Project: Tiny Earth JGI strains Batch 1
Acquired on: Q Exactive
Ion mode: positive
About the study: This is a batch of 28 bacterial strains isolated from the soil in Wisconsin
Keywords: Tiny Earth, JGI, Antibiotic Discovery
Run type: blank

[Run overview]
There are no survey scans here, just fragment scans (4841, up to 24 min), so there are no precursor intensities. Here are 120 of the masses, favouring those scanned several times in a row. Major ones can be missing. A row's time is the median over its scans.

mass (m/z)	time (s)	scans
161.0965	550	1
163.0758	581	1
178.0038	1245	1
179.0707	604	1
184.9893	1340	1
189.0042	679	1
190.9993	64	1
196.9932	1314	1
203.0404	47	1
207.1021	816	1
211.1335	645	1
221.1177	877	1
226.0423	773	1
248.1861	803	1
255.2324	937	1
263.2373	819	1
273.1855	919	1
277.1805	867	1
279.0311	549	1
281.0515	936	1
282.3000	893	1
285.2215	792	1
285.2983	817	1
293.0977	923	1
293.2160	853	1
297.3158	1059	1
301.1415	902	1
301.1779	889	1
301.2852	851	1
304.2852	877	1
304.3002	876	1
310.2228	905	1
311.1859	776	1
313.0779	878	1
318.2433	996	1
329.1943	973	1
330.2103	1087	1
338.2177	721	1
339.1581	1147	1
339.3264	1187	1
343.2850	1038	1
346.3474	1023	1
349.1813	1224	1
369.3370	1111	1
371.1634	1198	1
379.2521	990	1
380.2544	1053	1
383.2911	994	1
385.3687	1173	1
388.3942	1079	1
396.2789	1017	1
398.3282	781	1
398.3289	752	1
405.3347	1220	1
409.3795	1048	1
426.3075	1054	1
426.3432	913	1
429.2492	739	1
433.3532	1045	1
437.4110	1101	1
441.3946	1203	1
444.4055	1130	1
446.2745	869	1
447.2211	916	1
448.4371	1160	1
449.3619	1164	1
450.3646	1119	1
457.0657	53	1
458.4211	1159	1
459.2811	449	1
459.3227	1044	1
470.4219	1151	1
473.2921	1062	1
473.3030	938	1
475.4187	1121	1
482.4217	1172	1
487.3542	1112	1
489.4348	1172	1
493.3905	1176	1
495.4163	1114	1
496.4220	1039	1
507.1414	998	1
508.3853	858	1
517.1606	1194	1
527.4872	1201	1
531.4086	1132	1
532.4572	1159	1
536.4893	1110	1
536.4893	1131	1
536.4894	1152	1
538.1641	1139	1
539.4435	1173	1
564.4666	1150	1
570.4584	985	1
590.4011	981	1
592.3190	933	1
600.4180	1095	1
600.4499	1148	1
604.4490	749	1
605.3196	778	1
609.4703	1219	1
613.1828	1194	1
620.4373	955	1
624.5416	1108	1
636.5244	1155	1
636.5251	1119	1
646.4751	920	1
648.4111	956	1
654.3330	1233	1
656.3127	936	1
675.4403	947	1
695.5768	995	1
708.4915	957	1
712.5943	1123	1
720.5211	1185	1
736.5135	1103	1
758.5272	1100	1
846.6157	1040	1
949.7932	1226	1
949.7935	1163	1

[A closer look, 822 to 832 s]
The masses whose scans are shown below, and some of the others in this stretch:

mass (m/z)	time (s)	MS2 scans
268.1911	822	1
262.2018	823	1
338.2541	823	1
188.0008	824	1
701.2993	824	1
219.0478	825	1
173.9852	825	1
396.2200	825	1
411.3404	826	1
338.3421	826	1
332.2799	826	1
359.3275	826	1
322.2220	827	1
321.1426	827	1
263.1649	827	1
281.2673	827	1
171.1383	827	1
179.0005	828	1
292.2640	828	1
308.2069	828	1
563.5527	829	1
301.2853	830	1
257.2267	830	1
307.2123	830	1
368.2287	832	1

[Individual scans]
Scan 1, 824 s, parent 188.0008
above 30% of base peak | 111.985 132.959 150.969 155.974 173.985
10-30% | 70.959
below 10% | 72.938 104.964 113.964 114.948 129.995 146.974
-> Reads as inorganic or metal-containing ion. Estimated probability 0.80.

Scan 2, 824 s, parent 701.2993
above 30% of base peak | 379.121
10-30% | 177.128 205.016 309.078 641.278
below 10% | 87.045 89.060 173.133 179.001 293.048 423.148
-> Neutral losses: C2H4O2 to 641.278. Small ions: 173.133 C13H17+, 87.045 C4H7O2+.

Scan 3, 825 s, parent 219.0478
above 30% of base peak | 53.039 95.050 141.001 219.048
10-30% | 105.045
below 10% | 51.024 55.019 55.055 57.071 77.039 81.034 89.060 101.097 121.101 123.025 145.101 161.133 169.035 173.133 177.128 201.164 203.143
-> [M+H]+ of C12H10O2S, probably Diphenylsulfone, O=S(=O)(c1ccccc1)c1ccccc1. Estimated probability 0.89.
Candidates for C12H10O2S [M+H]+, with the chance of each:
  Diphenylsulfone, O=S(=O)(c1ccccc1)c1ccccc1: 89%
  something else: 11%
Peak formulas, by exact mass:
  53.039 C4H5+
  77.039 C6H5+ phenyl
  81.034 C5H5O+
  95.050 C6H7O+
  141.001 C6H5O2S+
  219.048 C12H11O2S+ precursor

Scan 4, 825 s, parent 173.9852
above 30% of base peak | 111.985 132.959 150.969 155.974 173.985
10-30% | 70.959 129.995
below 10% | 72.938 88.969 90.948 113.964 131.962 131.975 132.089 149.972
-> Reads as inorganic or metal-containing ion. Estimated probability 0.80.

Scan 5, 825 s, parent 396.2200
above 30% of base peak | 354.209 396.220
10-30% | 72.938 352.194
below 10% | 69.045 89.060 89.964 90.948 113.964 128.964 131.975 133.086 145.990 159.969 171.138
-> Neutral losses: C2H2O to 354.209. Small ions: 89.060 C4H9O2+.

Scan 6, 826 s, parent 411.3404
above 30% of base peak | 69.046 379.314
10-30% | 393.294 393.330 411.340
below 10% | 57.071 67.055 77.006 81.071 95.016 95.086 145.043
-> Neutral losses: H2O to 393.330, CH4O to 379.314. Small ions: 81.071 C6H9+, 69.046 C3H5N2+.

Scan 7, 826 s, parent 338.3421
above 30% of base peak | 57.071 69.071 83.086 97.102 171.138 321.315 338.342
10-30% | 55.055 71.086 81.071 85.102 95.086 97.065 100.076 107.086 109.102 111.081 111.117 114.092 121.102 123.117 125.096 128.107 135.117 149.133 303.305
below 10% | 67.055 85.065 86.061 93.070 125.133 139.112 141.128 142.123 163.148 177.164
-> Lipid FA 22:1 amide (C22H43NO, [M+H]+), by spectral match. The chain is known only by its carbons and double bonds.
Peak formulas, by exact mass:
  55.055 C4H7+
  57.071 C4H9+
  67.055 C5H7+
  69.071 C5H9+
  71.086 C5H11+
  81.071 C6H9+
  83.086 C6H11+
  85.102 C6H13+
  86.061 C4H8NO+
  93.070 C7H9+
  95.086 C7H11+
  97.065 C6H9O+
  97.102 C7H13+
  100.076 C5H10NO+
  107.086 C8H11+
  109.102 C8H13+
  111.081 C7H11O+
  111.117 C8H15+
  114.092 C6H12NO+
  121.102 C9H13+
  123.117 C9H15+
  125.096 C8H13O+
  125.133 C9H17+
  128.107 C7H14NO+
  135.117 C10H15+
  139.112 C9H15O+
  142.123 C8H16NO+
  149.133 C11H17+
  163.148 C12H19+
  177.164 C13H21+
  303.305 C22H39+
  321.315 C22H41O+
  338.342 C22H44NO+ precursor

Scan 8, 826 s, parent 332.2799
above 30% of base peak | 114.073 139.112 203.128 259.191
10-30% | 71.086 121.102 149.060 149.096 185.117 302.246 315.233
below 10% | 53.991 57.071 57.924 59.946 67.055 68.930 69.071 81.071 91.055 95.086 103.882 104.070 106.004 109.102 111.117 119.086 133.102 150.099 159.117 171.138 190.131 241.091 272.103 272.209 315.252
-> Likely Dibutyl sebacate, CCCCOC(=O)CCCCCCCCC(=O)OCCCC or a close isomer (C18H34O4, [M+NH4]+). Estimated probability 0.86. Class: Fatty Acyls.
Candidates for C18H34O4 [M+NH4]+, with the chance of each:
  Dibutyl sebacate, CCCCOC(=O)CCCCCCCCC(=O)OCCCC: 37%
  10-octoxy-10-oxodecanoic acid, CCCCCCCCOC(=O)CCCCCCCCC(=O)O: 11%
  bis(2-methylpropyl) decanedioate, CC(C)COC(=O)CCCCCCCCC(=O)OCC(C)C: 6%
  1-O-butyl 10-O-(2-methylpropyl) decanedioate, CCCCOC(=O)CCCCCCCCC(=O)OCC(C)C: 4%
  something else: 42%
Peak formulas, by exact mass:
  57.071 C4H9+
  67.055 C5H7+
  69.071 C5H9+
  71.086 C5H11+
  81.071 C6H9+
  91.055 C7H7+
  95.086 C7H11+
  109.102 C8H13+
  111.117 C8H15+
  119.086 C9H11+
  121.102 C9H13+
  133.102 C10H13+
  139.112 C9H15O+
  149.096 C10H13O+
  159.117 C12H15+
  171.138 C10H19O2+
  203.128 C10H19O4+
  259.191 C14H27O4+

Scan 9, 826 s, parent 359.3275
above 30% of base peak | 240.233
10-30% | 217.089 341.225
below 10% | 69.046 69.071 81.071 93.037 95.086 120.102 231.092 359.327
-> Likely CCCCCCCCCCCC(=O)NCCC[N+](C)(C)CC(O)CO or a close isomer (C20H43N2O3, [M]+). Estimated probability 0.70.
Peak formulas, by exact mass:
  69.071 C5H9+
  240.233 C15H30NO+
  359.327 C20H43N2O3+ precursor

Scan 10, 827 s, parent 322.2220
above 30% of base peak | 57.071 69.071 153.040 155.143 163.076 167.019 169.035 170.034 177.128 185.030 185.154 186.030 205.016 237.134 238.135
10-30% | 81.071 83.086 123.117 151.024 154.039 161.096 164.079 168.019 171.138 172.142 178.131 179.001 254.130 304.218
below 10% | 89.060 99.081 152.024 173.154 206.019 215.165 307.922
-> Small ions: 123.117 C9H15+, 99.081 C6H11O+, 89.060 C4H9O2+, 83.086 C6H11+, 81.071 C6H9+, 69.071 C5H9+, 57.071 C4H9+.

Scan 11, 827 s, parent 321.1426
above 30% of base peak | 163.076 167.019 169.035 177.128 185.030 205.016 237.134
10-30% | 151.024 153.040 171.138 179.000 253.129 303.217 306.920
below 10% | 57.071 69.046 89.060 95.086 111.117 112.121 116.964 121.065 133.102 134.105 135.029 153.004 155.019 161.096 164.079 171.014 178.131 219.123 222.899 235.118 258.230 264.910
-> Small ions: 111.117 C8H15+, 57.071 C4H9+.

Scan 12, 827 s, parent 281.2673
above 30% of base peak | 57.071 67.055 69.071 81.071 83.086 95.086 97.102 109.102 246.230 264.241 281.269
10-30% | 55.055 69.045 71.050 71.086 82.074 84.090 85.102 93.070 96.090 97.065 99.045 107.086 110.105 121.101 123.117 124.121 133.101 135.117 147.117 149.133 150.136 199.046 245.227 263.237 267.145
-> Ion formula C18H34NO+; adduct and structure open. The selected precursor is its M+1 isotope peak. Estimated probability 0.98.

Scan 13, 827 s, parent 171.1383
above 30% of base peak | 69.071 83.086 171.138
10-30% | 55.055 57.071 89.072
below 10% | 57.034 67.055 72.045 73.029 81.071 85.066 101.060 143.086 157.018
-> Likely formula C10H18O2 ([M+H]+, ion C10H19O2+). Estimated probability 0.86.
Candidates for C10H18O2 [M+H]+, with the chance of each:
  non-8-enyl formate, C=CCCCCCCCOC=O: 6%
  2,6-dimethylhept-5-enyl formate, CC(C)=CCCC(C)COC=O: 6%
  something else: 88%
Peak formulas, by exact mass:
  55.055 C4H7+
  57.034 C3H5O+
  57.071 C4H9+
  69.071 C5H9+
  73.029 C3H5O2+
  83.086 C6H11+
  85.066 C5H9O+
  171.138 C10H19O2+ precursor

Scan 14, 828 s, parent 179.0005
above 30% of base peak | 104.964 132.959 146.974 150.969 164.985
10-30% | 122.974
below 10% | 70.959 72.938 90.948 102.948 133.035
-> Reads as inorganic or metal-containing ion. Estimated probability 0.80.

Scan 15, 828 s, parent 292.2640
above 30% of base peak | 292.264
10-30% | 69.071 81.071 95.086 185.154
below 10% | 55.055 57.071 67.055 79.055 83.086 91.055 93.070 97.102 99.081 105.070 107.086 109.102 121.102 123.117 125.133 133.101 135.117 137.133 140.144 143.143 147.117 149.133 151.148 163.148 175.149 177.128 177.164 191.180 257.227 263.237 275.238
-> Ion formula C19H34NO+; adduct and structure open. Estimated probability 0.99.
Peak formulas, by exact mass:
  55.055 C4H7+
  57.071 C4H9+
  67.055 C5H7+
  69.071 C5H9+
  79.055 C6H7+
  81.071 C6H9+
  83.086 C6H11+
  91.055 C7H7+
  93.070 C7H9+
  95.086 C7H11+
  97.102 C7H13+
  99.081 C6H11O+
  105.070 C8H9+
  107.086 C8H11+
  109.102 C8H13+
  121.102 C9H13+
  123.117 C9H15+
  125.133 C9H17+
  133.101 C10H13+
  135.117 C10H15+
  137.133 C10H17+
  140.144 C9H18N+
  143.143 C9H19O+
  147.117 C11H15+
  149.133 C11H17+
  151.148 C11H19+
  163.148 C12H19+
  175.149 C13H19+
  177.128 C12H17O+
  177.164 C13H21+
  191.180 C14H23+
  257.227 C19H29+
  263.237 C18H31O+
  275.238 C19H31O+
  292.264 C19H34NO+ precursor

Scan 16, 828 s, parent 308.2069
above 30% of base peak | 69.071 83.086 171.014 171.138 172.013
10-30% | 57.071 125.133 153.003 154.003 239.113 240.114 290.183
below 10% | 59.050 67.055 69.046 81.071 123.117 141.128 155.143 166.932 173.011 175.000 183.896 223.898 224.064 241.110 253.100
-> Small ions: 125.133 C9H17+, 83.086 C6H11+, 81.071 C6H9+, 69.071 C5H9+, 69.046 C3H5N2+, 67.055 C5H7+, 57.071 C4H9+.

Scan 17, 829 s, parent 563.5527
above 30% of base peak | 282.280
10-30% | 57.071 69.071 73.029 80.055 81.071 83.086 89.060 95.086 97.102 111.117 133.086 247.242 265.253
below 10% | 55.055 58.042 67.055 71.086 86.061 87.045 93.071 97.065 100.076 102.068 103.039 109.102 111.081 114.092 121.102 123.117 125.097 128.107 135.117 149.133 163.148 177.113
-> Ion formula C36H71N2O2+; adduct and structure open. Estimated probability 1.00. Class: Fatty Acyls.
Peak formulas, by exact mass:
  55.055 C4H7+
  57.071 C4H9+
  69.071 C5H9+
  71.086 C5H11+
  73.029 C3H5O2+
  81.071 C6H9+
  83.086 C6H11+
  95.086 C7H11+
  97.065 C6H9O+
  97.102 C7H13+
  100.076 C5H10NO+
  109.102 C8H13+
  111.081 C7H11O+
  111.117 C8H15+
  121.102 C9H13+
  128.107 C7H14NO+
  135.117 C10H15+
  265.253 C18H33O+
  282.280 C18H36NO+

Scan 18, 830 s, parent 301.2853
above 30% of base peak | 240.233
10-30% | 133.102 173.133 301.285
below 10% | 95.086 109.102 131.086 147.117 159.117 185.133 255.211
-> Likely formula C17H36N2O2 ([M+H]+, ion C17H37N2O2+). Estimated probability 0.91.
Candidates for C17H36N2O2 [M+H]+, with the chance of each:
  lauramidopropyl dimethylamine oxide, CCCCCCCCCCCC(=O)NCCC[N+](C)(C)[O-]: 38%
  something else: 62%
Peak formulas, by exact mass:
  109.102 C8H13+
  131.086 C10H11+
  133.102 C10H13+
  147.117 C11H15+
  159.117 C12H15+
  240.233 C15H30NO+
  301.285 C17H37N2O2+ precursor

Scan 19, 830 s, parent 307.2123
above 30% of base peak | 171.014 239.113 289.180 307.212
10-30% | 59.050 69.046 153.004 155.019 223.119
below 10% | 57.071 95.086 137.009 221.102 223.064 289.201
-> Small ions: 69.046 C3H5N2+, 59.050 C3H7O+, 57.071 C4H9+.

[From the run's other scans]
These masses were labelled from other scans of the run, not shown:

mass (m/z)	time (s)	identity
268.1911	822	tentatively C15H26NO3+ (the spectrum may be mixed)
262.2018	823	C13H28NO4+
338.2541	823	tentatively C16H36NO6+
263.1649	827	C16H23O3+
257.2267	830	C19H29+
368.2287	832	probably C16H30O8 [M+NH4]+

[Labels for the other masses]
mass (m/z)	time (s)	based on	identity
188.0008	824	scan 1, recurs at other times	probably an inorganic or metal-containing ion (perhaps background, or a peak's tail)
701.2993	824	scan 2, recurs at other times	unlabelled (perhaps background, or a peak's tail)
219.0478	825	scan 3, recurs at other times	likely Diphenylsulfone, C12H10O2S [M+H]+, usually a lab contaminant (perhaps background, or a peak's tail)
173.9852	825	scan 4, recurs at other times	probably an inorganic or metal-containing ion (perhaps background, or a peak's tail)
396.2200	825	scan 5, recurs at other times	unlabelled (perhaps background, or a peak's tail)
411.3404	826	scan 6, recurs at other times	unlabelled (perhaps background, or a peak's tail)
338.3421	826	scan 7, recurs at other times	putatively FA 22:1 amide, C22H43NO [M+H]+, usually a lab contaminant (perhaps background, or a peak's tail)
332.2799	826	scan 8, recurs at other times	likely Dibutyl sebacate or an isomer, C18H34O4 [M+NH4]+, usually a lab contaminant (perhaps background, or a peak's tail)
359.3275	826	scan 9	likely CCCCCCCCCCCC(=O)NCCC[N+](C)(C)CC(O)CO or an isomer, C20H43N2O3 [M]+, usually a lab contaminant
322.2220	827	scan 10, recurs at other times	unlabelled (perhaps background, or a peak's tail)
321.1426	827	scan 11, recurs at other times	unlabelled (perhaps background, or a peak's tail)
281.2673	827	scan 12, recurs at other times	perhaps an isotope peak of C18H34NO+ (perhaps background, or a peak's tail)
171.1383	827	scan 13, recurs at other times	probably C10H18O2 [M+H]+ (perhaps background, or a peak's tail)
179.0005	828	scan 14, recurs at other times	probably an inorganic or metal-containing ion (perhaps background, or a peak's tail)
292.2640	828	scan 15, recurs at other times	C19H34NO+ (perhaps background, or a peak's tail)
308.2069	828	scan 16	unlabelled
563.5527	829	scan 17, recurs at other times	C36H71N2O2+ (perhaps background, or a peak's tail)
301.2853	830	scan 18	probably C17H36N2O2 [M+H]+
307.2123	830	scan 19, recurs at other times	unlabelled (perhaps background, or a peak's tail)